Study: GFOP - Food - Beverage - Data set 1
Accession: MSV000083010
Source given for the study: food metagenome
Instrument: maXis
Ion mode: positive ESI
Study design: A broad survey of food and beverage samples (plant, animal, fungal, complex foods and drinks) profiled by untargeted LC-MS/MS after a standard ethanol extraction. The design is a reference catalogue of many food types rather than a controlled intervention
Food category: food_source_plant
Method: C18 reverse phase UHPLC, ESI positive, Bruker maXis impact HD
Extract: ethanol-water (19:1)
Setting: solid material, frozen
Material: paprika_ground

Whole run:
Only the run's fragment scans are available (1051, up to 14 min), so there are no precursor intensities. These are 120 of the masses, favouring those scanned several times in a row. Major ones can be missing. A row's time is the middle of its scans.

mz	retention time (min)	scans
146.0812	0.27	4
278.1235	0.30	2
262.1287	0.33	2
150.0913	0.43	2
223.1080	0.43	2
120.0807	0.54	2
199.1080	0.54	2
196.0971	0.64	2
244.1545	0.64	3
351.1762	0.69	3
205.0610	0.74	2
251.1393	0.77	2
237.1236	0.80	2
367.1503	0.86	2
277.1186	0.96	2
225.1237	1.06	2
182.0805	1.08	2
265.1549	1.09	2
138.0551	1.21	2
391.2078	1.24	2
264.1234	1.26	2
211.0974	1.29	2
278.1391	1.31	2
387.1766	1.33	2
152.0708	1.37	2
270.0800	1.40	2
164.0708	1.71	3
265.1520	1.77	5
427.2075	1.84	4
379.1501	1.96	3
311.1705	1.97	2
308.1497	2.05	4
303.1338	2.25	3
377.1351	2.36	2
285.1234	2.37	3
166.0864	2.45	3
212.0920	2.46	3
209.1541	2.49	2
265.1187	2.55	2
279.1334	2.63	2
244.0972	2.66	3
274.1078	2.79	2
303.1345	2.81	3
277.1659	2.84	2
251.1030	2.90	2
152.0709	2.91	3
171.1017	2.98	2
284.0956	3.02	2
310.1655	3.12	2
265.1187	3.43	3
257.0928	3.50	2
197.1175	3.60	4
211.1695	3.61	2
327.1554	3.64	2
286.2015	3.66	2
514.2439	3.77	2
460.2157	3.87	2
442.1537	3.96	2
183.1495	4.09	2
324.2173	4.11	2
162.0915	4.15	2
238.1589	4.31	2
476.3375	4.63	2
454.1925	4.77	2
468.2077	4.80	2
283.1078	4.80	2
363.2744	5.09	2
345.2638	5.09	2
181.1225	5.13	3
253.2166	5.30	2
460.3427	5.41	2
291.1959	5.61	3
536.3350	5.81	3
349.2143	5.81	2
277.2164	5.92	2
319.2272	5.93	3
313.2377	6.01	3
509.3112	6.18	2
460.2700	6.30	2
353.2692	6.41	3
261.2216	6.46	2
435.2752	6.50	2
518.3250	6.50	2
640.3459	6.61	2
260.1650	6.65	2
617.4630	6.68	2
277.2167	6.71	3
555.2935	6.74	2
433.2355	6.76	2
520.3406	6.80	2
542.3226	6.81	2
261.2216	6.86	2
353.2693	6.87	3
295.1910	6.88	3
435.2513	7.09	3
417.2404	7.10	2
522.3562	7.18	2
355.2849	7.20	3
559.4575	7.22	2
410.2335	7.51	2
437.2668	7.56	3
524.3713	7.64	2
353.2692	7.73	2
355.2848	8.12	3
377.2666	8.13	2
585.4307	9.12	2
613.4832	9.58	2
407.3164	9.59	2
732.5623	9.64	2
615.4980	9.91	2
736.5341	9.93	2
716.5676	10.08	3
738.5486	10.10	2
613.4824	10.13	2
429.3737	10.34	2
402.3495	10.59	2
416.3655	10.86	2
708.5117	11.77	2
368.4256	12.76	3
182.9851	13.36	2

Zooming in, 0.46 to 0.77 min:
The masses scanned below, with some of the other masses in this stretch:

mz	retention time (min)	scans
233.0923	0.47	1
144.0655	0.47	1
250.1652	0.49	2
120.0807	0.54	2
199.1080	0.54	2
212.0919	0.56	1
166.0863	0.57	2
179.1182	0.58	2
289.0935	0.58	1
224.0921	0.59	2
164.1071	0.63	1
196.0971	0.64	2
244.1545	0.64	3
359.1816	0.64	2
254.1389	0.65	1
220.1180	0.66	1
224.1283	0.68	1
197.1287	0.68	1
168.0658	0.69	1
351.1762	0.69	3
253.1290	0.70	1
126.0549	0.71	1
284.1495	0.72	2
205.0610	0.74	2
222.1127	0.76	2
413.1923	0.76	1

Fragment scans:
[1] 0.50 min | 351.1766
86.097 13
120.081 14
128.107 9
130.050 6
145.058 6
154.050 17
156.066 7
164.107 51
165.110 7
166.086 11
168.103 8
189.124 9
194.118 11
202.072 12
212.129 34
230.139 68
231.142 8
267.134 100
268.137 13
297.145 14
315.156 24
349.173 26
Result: Ion C14H27N2O8+, likely [M+H]+ of C14H26N2O8; structure open. Estimated probability 0.97. Class: Carboxylic acids and derivatives.
Chance of each structure for C14H26N2O8 [M+H]+: CC(C)CC(NCC(=O)C(O)C(O)C(O)CO)C(=O)NCC(=O)O (in silico): 10%; CCC(C)C(NCC(=O)C(O)C(O)C(O)CO)C(=O)NCC(=O)O (in silico): 4%; not listed: 86%
Peak formulas, by exact mass: 315.156 C14H23N2O6+; 297.145 C14H21N2O5+; 267.134 C13H19N2O4+; 230.139 C11H20NO4+; 212.129 C11H18NO3+; 194.118 C11H16NO2+; 189.124 C8H17N2O3+; 168.103 C9H14NO2+; 166.086 C9H12NO2+; 164.107 C10H14NO+; 156.066 C7H10NO3+; 154.050 C7H8NO3+; 130.050 C5H8NO3+; 128.107 C7H14NO+; 120.081 C8H10N+; 86.097 C5H12N+

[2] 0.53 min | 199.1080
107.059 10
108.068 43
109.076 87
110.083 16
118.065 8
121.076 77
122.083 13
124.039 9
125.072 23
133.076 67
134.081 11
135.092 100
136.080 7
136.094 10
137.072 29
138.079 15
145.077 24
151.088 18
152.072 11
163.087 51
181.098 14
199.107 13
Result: Ion C9H15N2O3+, likely [M+H]+ of C9H14N2O3; structure open. Estimated probability 0.98. Class: Diazines.
Chance of each structure for C9H14N2O3 [M+H]+: 2-Methyl-3-(2',3',4'-trihydroxybutyl)pyrazine, Cc1nccnc1CC(O)C(O)CO: 36%; 4-(6-methylpyrazin-2-yl)butane-1,2,3-triol, Cc1cncc(CC(O)C(O)CO)n1: 17%; not listed: 47%
Peak formulas, by exact mass: 199.107 precursor; 181.098 C9H13N2O2+; 163.087 C9H11N2O+; 145.077 C9H9N2+; 138.079 C7H10N2O+•; 137.072 C7H9N2O+; 135.092 C8H11N2+; 133.076 C8H9N2+; 124.039 C6H6NO2+; 121.076 C7H9N2+; 118.065 C8H8N+; 109.076 C6H9N2+; 108.068 C6H8N2+•

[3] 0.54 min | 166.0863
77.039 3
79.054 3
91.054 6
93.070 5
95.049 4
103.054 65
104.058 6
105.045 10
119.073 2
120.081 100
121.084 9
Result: [M+H]+, C9H11NO2, NC(Cc1ccccc1)C(=O)O, Phenylalanine [level 2]. Compound class: Carboxylic acids and derivatives.
Peak formulas, by exact mass: 120.081 C8H10N+ phenylalanine immonium; 103.054 C8H7+; 95.049 C6H7O+; 93.070 C7H9+ (*Cc1ccccc1); 91.054 C7H7+ benzyl/tropylium; 79.054 C6H7+ (*c1ccccc1)

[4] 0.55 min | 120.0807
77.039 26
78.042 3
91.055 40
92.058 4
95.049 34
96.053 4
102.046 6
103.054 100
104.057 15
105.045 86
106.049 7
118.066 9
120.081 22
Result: Ion formula C8H10N+; adduct and structure open. Estimated probability 1.00.
Peak formulas, by exact mass: 120.081 precursor; 103.054 C8H7+; 91.055 C7H7+; 77.039 C6H5+

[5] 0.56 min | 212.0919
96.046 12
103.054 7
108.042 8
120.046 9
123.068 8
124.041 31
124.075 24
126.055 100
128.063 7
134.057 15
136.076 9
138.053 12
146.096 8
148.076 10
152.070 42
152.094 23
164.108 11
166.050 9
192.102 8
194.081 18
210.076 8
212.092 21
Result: Ion formula C10H14NO4+; adduct and structure open. Estimated probability 1.00.
Peak formulas, by exact mass: 212.092 precursor; 194.081 C10H12NO3+; 166.050 C8H8NO3+; 152.070 C8H10NO2+; 148.076 C9H10NO+; 136.076 C8H10NO+; 126.055 C6H8NO2+; 124.075 C7H10NO+; 103.054 C8H7+

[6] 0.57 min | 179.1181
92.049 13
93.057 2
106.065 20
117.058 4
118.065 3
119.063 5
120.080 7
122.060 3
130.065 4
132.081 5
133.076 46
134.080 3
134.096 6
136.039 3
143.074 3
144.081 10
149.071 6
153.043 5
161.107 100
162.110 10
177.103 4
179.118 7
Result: Ion formula C10H15N2O+; adduct and structure open. Estimated probability 1.00. Class: Pyridines and derivatives.
Peak formulas, by exact mass: 179.118 precursor; 161.107 C10H13N2+; 149.071 C8H9N2O+; 144.081 C10H10N+; 134.096 C9H12N+; 133.076 C8H9N2+; 132.081 C9H10N+; 120.080 C8H10N+; 106.065 C7H8N+; 92.049 C6H6N+

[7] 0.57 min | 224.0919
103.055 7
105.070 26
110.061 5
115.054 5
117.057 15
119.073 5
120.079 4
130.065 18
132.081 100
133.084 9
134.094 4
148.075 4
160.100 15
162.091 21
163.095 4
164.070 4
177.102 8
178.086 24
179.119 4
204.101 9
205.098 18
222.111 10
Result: [M+H]+ of C11H13NO4; best candidate, uncertain: 2-(carboxymethylamino)-3-phenylpropanoic acid, O=C(O)CNC(Cc1ccccc1)C(=O)O. Estimated probability 0.57. Class: Carboxylic acids and derivatives.
Chance of each structure for C11H13NO4 [M+H]+: 2-(carboxymethylamino)-3-phenylpropanoic acid, O=C(O)CNC(Cc1ccccc1)C(=O)O: 57%; not listed: 43%
Peak formulas, by exact mass: 178.086 C10H12NO2+; 162.091 C10H12NO+; 132.081 C9H10N+; 130.065 C9H8N+; 117.057 C8H7N+•; 115.054 C9H7+; 110.061 C6H8NO+; 105.070 C8H9+; 103.055 C8H7+

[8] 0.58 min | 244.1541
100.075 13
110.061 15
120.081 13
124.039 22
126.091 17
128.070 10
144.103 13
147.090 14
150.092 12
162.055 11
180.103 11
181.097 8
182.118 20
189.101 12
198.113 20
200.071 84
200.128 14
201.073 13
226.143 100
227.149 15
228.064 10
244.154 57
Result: Ion formula probably C12H22NO4+. Estimated probability 0.68.
Peak formulas, by exact mass: 244.154 precursor; 226.143 C12H20NO3+; 200.128 C10H18NO3+; 198.113 C10H16NO3+; 182.118 C10H16NO2+; 150.092 C9H12NO+; 128.070 C6H10NO2+; 126.091 C7H12NO+; 124.039 C6H6NO2+; 120.081 C8H10N+; 110.061 C6H8NO+; 100.075 C5H10NO+

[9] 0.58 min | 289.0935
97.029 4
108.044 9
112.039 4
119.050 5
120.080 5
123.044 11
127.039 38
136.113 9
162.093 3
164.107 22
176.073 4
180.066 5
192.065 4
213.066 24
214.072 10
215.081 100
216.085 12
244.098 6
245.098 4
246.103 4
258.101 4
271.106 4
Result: Ion C13H13N4O4+, likely [M+H]+ of C13H12N4O4; structure open. Estimated probability 0.79.
Peak formulas, by exact mass: 215.081 C12H11N2O2+; 213.066 C12H9N2O2+; 192.065 C10H10NO3+; 180.066 C9H10NO3+; 127.039 C6H7O3+; 123.044 C7H7O2+; 120.080 C8H10N+; 119.050 C8H7O+; 108.044 C6H6NO+

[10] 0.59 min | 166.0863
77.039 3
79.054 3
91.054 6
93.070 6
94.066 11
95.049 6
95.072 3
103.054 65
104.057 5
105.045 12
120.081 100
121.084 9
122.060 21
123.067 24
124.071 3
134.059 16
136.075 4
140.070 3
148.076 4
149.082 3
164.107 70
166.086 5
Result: Ion C9H12NO2+, likely [M+H]+ of C9H11NO2; structure open. Estimated probability 0.94.
Chance of each structure for C9H11NO2 [M+H]+: Phenylalanine, NC(Cc1ccccc1)C(=O)O: 26%; 2-(3-aminophenyl)propanoic Acid, CC(C(=O)O)c1cccc(N)c1: 3%; not listed: 71%
Peak formulas, by exact mass: 166.086 precursor; 148.076 C9H10NO+; 136.075 C8H10NO+; 134.059 C8H8NO+; 123.067 C7H9NO+•; 122.060 C7H8NO+; 120.081 C8H10N+; 103.054 C8H7+; 95.049 C6H7O+; 94.066 C6H8N+; 93.070 C7H9+; 91.054 C7H7+

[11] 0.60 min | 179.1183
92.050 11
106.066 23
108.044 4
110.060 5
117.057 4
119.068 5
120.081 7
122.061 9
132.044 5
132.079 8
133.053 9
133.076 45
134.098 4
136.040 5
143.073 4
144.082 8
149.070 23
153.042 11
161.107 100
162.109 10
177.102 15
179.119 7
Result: Ion formula C10H15N2O+; adduct and structure open. Estimated probability 1.00. Class: Pyridines and derivatives.
Peak formulas, by exact mass: 179.119 precursor; 161.107 C10H13N2+; 149.070 C8H9N2O+; 144.082 C10H10N+; 133.076 C8H9N2+; 122.061 C7H8NO+; 120.081 C8H10N+; 110.060 C6H8NO+; 108.044 C6H6NO+; 106.066 C7H8N+; 92.050 C6H6N+

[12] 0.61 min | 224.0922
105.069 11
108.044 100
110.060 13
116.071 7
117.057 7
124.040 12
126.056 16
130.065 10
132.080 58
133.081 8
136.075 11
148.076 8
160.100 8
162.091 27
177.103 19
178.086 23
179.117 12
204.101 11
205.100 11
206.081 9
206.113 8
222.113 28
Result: Ion formula C11H14NO4+; adduct and structure open. Estimated probability 0.97.
Chance of each structure for C11H13NO4 [M+H]+: CCC1(O)CC(=O)OCc2c1cc[nH]c2=O: 19%; not listed: 81%
Peak formulas, by exact mass: 206.081 C11H12NO3+; 178.086 C10H12NO2+; 162.091 C10H12NO+; 148.076 C9H10NO+; 136.075 C8H10NO+; 132.080 C9H10N+; 130.065 C9H8N+; 126.056 C6H8NO2+; 124.040 C6H6NO2+; 116.071 C5H10NO2+; 110.060 C6H8NO+; 108.044 C6H6NO+; 105.069 C8H9+

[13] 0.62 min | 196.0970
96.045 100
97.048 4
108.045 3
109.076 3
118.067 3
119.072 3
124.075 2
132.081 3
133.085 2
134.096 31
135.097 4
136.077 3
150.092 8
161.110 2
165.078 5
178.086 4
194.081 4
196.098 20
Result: Ion C10H14NO3+, likely [M+H]+ of C10H13NO3; structure open. Estimated probability 0.75.
Peak formulas, by exact mass: 196.098 precursor; 150.092 C9H12NO+; 134.096 C9H12N+; 96.045 C5H6NO+

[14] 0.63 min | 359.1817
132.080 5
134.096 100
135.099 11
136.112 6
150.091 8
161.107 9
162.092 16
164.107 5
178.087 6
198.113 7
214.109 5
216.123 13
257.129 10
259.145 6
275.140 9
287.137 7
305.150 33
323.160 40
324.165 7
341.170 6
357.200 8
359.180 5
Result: Ion C16H27N2O7+, likely [M+H]+ of C16H26N2O7; structure open. Estimated probability 0.83.
Chance of each structure for C16H26N2O7 [M+H]+: O=Cc1ccc(CO)n1CCCCNCC(=O)C(O)C(O)C(O)CO (in silico): 15%; not listed: 85%
Peak formulas, by exact mass: 359.180 precursor; 341.170 C16H25N2O6+; 323.160 C16H23N2O5+; 305.150 C16H21N2O4+; 275.140 C15H19N2O3+; 259.145 C15H19N2O2+; 257.129 C15H17N2O2+; 216.123 C10H18NO4+; 198.113 C10H16NO3+; 178.087 C10H12NO2+; 164.107 C10H14NO+; 162.092 C10H12NO+; 161.107 C10H13N2+; 150.091 C9H12NO+; 136.112 C9H14N+; 134.096 C9H12N+; 132.080 C9H10N+

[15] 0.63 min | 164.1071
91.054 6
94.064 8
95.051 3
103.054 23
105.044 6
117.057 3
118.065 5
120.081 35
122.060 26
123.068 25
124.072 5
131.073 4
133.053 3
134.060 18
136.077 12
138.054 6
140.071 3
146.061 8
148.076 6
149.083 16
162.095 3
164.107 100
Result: Ion C10H14NO+, likely [M+H]+ of C10H13NO; structure open. Estimated probability 0.86.
Peak formulas, by exact mass: 164.107 precursor; 149.083 C9H11NO+•; 148.076 C9H10NO+; 134.060 C8H8NO+; 131.073 C9H9N+•; 123.068 C7H9NO+•; 122.060 C7H8NO+; 120.081 C8H10N+; 118.065 C8H8N+; 103.054 C8H7+; 94.064 C6H8N+; 91.054 C7H7+

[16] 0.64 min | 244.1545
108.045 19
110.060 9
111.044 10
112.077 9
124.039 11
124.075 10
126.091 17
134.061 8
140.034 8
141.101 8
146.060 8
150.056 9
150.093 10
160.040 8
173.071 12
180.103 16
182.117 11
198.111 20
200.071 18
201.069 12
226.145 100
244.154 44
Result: Ion formula C12H22NO4+; adduct and structure open. Estimated probability 0.94.
Peak formulas, by exact mass: 244.154 precursor; 226.145 C12H20NO3+; 182.117 C10H16NO2+; 180.103 C10H14NO2+; 146.060 C9H8NO+; 134.061 C8H8NO+; 126.091 C7H12NO+; 124.075 C7H10NO+; 124.039 C6H6NO2+; 111.044 C6H7O2+; 110.060 C6H8NO+; 108.045 C6H6NO+

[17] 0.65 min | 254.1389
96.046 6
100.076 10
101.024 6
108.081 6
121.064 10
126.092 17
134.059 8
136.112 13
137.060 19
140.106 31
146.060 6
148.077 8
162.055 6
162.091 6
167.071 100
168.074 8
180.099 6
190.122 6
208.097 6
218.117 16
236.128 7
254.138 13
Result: Ion C13H20NO4+, likely [M+H]+ of C13H19NO4; structure open. Estimated probability 0.90.
Peak formulas, by exact mass: 254.138 precursor; 236.128 C13H18NO3+; 218.117 C13H16NO2+; 208.097 C11H14NO3+; 190.122 C12H16NO+; 167.071 C9H11O3+; 162.091 C10H12NO+; 140.106 C8H14NO+; 137.060 C8H9O2+; 136.112 C9H14N+; 134.059 C8H8NO+; 126.092 C7H12NO+; 121.064 C8H9O+; 108.081 C7H10N+; 101.024 C4H5O3+; 100.076 C5H10NO+

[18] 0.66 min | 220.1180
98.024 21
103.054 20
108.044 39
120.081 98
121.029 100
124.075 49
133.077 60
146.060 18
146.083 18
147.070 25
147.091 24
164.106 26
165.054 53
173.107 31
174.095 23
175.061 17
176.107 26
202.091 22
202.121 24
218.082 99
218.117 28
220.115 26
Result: Ion formula probably C9H18NO5+.

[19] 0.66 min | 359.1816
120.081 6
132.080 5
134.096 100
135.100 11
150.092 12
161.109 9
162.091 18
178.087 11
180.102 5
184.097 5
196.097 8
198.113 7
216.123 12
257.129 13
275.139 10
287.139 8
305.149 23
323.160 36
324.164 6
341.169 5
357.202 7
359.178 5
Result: Ion C16H27N2O7+, likely [M+H]+ of C16H26N2O7; structure open. Estimated probability 0.81.
Chance of each structure for C16H26N2O7 [M+H]+: O=Cc1ccc(CO)n1CCCCNCC(=O)C(O)C(O)C(O)CO (in silico): 15%; not listed: 85%
Peak formulas, by exact mass: 359.178 precursor; 323.160 C16H23N2O5+; 287.139 C16H19N2O3+; 275.139 C15H19N2O3+; 257.129 C15H17N2O2+; 216.123 C10H18NO4+; 198.113 C10H16NO3+; 196.097 C10H14NO3+; 184.097 C9H14NO3+; 180.102 C10H14NO2+; 178.087 C10H12NO2+; 162.091 C10H12NO+; 150.092 C9H12NO+; 134.096 C9H12N+; 132.080 C9H10N+; 120.081 C8H10N+

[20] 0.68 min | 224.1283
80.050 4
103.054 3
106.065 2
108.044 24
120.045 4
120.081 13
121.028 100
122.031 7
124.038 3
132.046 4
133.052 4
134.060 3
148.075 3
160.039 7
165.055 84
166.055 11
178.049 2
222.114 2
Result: Ion C12H18NO3+, likely [M]+ of C12H18NO3; structure open. Estimated probability 0.79.
Chance of each structure for C12H18NO3 [M]+: 4-Hydroxybenzoylcholine, C[N+](C)(C)CCOC(=O)c1ccc(O)cc1: 25%; not listed: 75%
Peak formulas, by exact mass: 165.055 C9H9O3+; 121.028 C7H5O2+; 120.081 C8H10N+; 120.045 C7H6NO+; 108.044 C6H6NO+; 80.050 C5H6N+

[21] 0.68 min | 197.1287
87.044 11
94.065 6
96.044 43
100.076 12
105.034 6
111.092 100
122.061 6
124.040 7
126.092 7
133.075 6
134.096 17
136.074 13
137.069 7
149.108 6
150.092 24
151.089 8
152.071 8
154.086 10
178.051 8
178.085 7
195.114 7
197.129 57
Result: Ion C10H17N2O2+, likely [M+H]+ of C10H16N2O2; structure open. Estimated probability 0.85.
Chance of each structure: 3,4-Methylenedioxyamphetamine (MDA), CC(N)Cc1ccc2c(c1)OCO2 as [M+NH4]+: 15%; 3-(3,4,5-trimethylpyrazol-1-yl)butanoic acid, Cc1nn(C(C)CC(=O)O)c(C)c1C as [M+H]+: 3%; not listed: 82%
Peak formulas, by exact mass: 197.129 precursor; 154.086 C8H12NO2+; 152.071 C8H10NO2+; 150.092 C9H12NO+; 149.108 C9H13N2+; 134.096 C9H12N+; 133.075 C8H9N2+; 126.092 C7H12NO+; 124.040 C6H6NO2+; 122.061 C7H8NO+; 111.092 C6H11N2+; 105.034 C7H5O+; 100.076 C5H10NO+; 96.044 C5H6NO+; 94.065 C6H8N+; 87.044 C4H7O2+

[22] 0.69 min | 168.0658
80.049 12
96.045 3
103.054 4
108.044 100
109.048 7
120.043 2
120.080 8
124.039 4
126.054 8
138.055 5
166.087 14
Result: Ion C8H10NO3+, likely [M+H]+ of C8H9NO3; structure open. Estimated probability 0.89.
Chance of each structure for C8H9NO3 [M+H]+: 3-Hydroxyacetaminophen, CC(=O)Nc1ccc(O)c(O)c1: 46%; N-(1-hydroxy-4-oxocyclohexa-2,5-dien-1-yl)acetamide, CC(=O)NC1(O)C=CC(=O)C=C1: 3%; not listed: 51%
Peak formulas, by exact mass: 138.055 C7H8NO2+; 126.054 C6H8NO2+; 124.039 C6H6NO2+; 108.044 C6H6NO+; 80.049 C5H6N+

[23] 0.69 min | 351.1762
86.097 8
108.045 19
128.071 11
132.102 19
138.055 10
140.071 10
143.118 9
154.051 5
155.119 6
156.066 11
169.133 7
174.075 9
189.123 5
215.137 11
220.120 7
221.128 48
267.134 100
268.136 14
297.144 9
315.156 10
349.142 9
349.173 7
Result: Ion C14H27N2O8+, likely [M+H]+ of C14H26N2O8; structure open. Estimated probability 0.95. Class: Carboxylic acids and derivatives.
Chance of each structure for C14H26N2O8 [M+H]+: CC(C)CC(NC(=O)CNCC(=O)C(O)C(O)C(O)CO)C(=O)O (in silico): 8%; CCC(C)C(NC(=O)CNCC(=O)C(O)C(O)C(O)CO)C(=O)O (in silico): 6%; not listed: 86%
Peak formulas, by exact mass: 315.156 C14H23N2O6+; 297.144 C14H21N2O5+; 267.134 C13H19N2O4+; 221.128 C12H17N2O2+; 189.123 C8H17N2O3+; 174.075 C7H12NO4+; 169.133 C9H17N2O+; 156.066 C7H10NO3+; 143.118 C7H15N2O+; 140.071 C7H10NO2+; 138.055 C7H8NO2+; 132.102 C6H14NO2+; 128.071 C6H10NO2+; 108.045 C6H6NO+; 86.097 C5H12N+

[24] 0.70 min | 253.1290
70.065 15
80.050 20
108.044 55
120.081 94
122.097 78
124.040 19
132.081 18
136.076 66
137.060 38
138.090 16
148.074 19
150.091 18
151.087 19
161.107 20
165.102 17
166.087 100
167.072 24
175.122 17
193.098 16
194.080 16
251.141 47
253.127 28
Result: Ion C11H17N4O3+, likely [M+H]+ of C11H16N4O3; structure open. Estimated probability 0.78.
Peak formulas, by exact mass: 253.127 precursor; 194.080 C8H10N4O2+•; 166.087 C9H12NO2+; 165.102 C9H13N2O+; 161.107 C10H13N2+; 151.087 C8H11N2O+; 150.091 C9H12NO+; 148.074 C7H8N4+•; 137.060 C8H9O2+; 136.076 C8H10NO+; 132.081 C9H10N+; 124.040 C6H6NO2+; 122.097 C8H12N+; 120.081 C8H10N+; 108.044 C6H6NO+; 80.050 C5H6N+; 70.065 C4H8N+

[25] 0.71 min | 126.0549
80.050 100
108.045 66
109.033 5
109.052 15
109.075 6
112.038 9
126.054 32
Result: Ion C6H8NO2+, likely [M+H]+ of C6H7NO2; structure open. Estimated probability 0.95.
Chance of each structure for C6H7NO2 [M+H]+: 4-iminocyclohexa-1,5-diene-1,3-diol, N=C1C=CC(O)=CC1O: 12%; 4-Aminocatechol, Nc1ccc(O)c(O)c1: 11%; 2-aminobenzene-1,3-diol, Nc1c(O)cccc1O: 7%; 3-aminobenzene-1,2-diol, Nc1cccc(O)c1O: 5%; aminohydroquinone, Nc1cc(O)ccc1O: 4%; not listed: 61%
Peak formulas, by exact mass: 126.054 precursor; 109.052 C6H7NO+•; 108.045 C6H6NO+; 80.050 C5H6N+

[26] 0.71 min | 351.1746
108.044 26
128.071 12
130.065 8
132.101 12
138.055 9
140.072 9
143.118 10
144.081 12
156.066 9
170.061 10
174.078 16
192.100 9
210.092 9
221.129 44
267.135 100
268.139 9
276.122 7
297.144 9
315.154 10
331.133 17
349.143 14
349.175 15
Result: Ion C14H27N2O8+, likely [M+H]+ of C14H26N2O8; structure open. Estimated probability 0.92. Class: Carboxylic acids and derivatives.
Chance of each structure for C14H26N2O8 [M+H]+: CC(C)CC(NC(=O)CNCC(=O)C(O)C(O)C(O)CO)C(=O)O (in silico): 8%; CCC(C)C(NC(=O)CNCC(=O)C(O)C(O)C(O)CO)C(=O)O (in silico): 6%; not listed: 86%
Peak formulas, by exact mass: 315.154 C14H23N2O6+; 297.144 C14H21N2O5+; 267.135 C13H19N2O4+; 221.129 C12H17N2O2+; 174.078 C10H10N2O+•; 170.061 C11H8NO+; 156.066 C7H10NO3+; 144.081 C10H10N+; 143.118 C7H15N2O+; 138.055 C7H8NO2+; 132.101 C6H14NO2+; 130.065 C9H8N+; 128.071 C6H10NO2+; 108.044 C6H6NO+

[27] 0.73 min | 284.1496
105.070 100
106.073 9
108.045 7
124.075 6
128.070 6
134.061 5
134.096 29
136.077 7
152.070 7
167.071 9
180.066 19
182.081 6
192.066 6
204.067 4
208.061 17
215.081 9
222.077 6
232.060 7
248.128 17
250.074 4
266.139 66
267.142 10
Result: Ion C14H22NO5+, likely [M+H]+ of C14H21NO5; structure open. Estimated probability 0.96.
Peak formulas, by exact mass: 266.139 C14H20NO4+; 248.128 C14H18NO3+; 222.077 C11H12NO4+; 182.081 C9H12NO3+; 180.066 C9H10NO3+; 167.071 C9H11O3+; 152.070 C8H10NO2+; 134.096 C9H12N+; 134.061 C8H8NO+; 128.070 C6H10NO2+; 124.075 C7H10NO+; 108.045 C6H6NO+; 105.070 C8H9+

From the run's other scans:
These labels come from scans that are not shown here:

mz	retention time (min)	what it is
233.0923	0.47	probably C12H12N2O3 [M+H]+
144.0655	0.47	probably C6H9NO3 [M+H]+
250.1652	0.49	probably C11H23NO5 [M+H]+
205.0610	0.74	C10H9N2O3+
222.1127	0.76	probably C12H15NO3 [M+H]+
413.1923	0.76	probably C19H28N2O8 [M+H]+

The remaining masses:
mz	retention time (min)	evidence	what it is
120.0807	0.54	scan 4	C8H10N+
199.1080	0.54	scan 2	probably C9H14N2O3 [M+H]+
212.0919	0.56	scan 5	C10H14NO4+
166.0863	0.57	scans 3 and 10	putatively Phenylalanine, C9H11NO2 [M+H]+
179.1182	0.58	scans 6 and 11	C10H15N2O+
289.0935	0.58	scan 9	probably C13H12N4O4 [M+H]+
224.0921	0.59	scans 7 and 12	tentatively 2-(carboxymethylamino)-3-phenylpropanoic acid, C11H13NO4 [M+H]+
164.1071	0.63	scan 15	probably C10H13NO [M+H]+
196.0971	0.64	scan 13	probably C10H13NO3 [M+H]+
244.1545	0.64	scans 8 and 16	tentatively C12H22NO4+
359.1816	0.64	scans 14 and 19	probably C16H26N2O7 [M+H]+
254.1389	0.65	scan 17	probably C13H19NO4 [M+H]+
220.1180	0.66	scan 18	tentatively C9H18NO5+
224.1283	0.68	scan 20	probably C12H18NO3 [M]+
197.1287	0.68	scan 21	probably C10H16N2O2 [M+H]+
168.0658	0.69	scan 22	probably C8H9NO3 [M+H]+
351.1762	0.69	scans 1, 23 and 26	probably C14H26N2O8 [M+H]+
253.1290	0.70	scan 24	probably C11H16N4O3 [M+H]+
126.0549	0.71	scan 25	probably C6H7NO2 [M+H]+
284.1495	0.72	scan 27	probably C14H21NO5 [M+H]+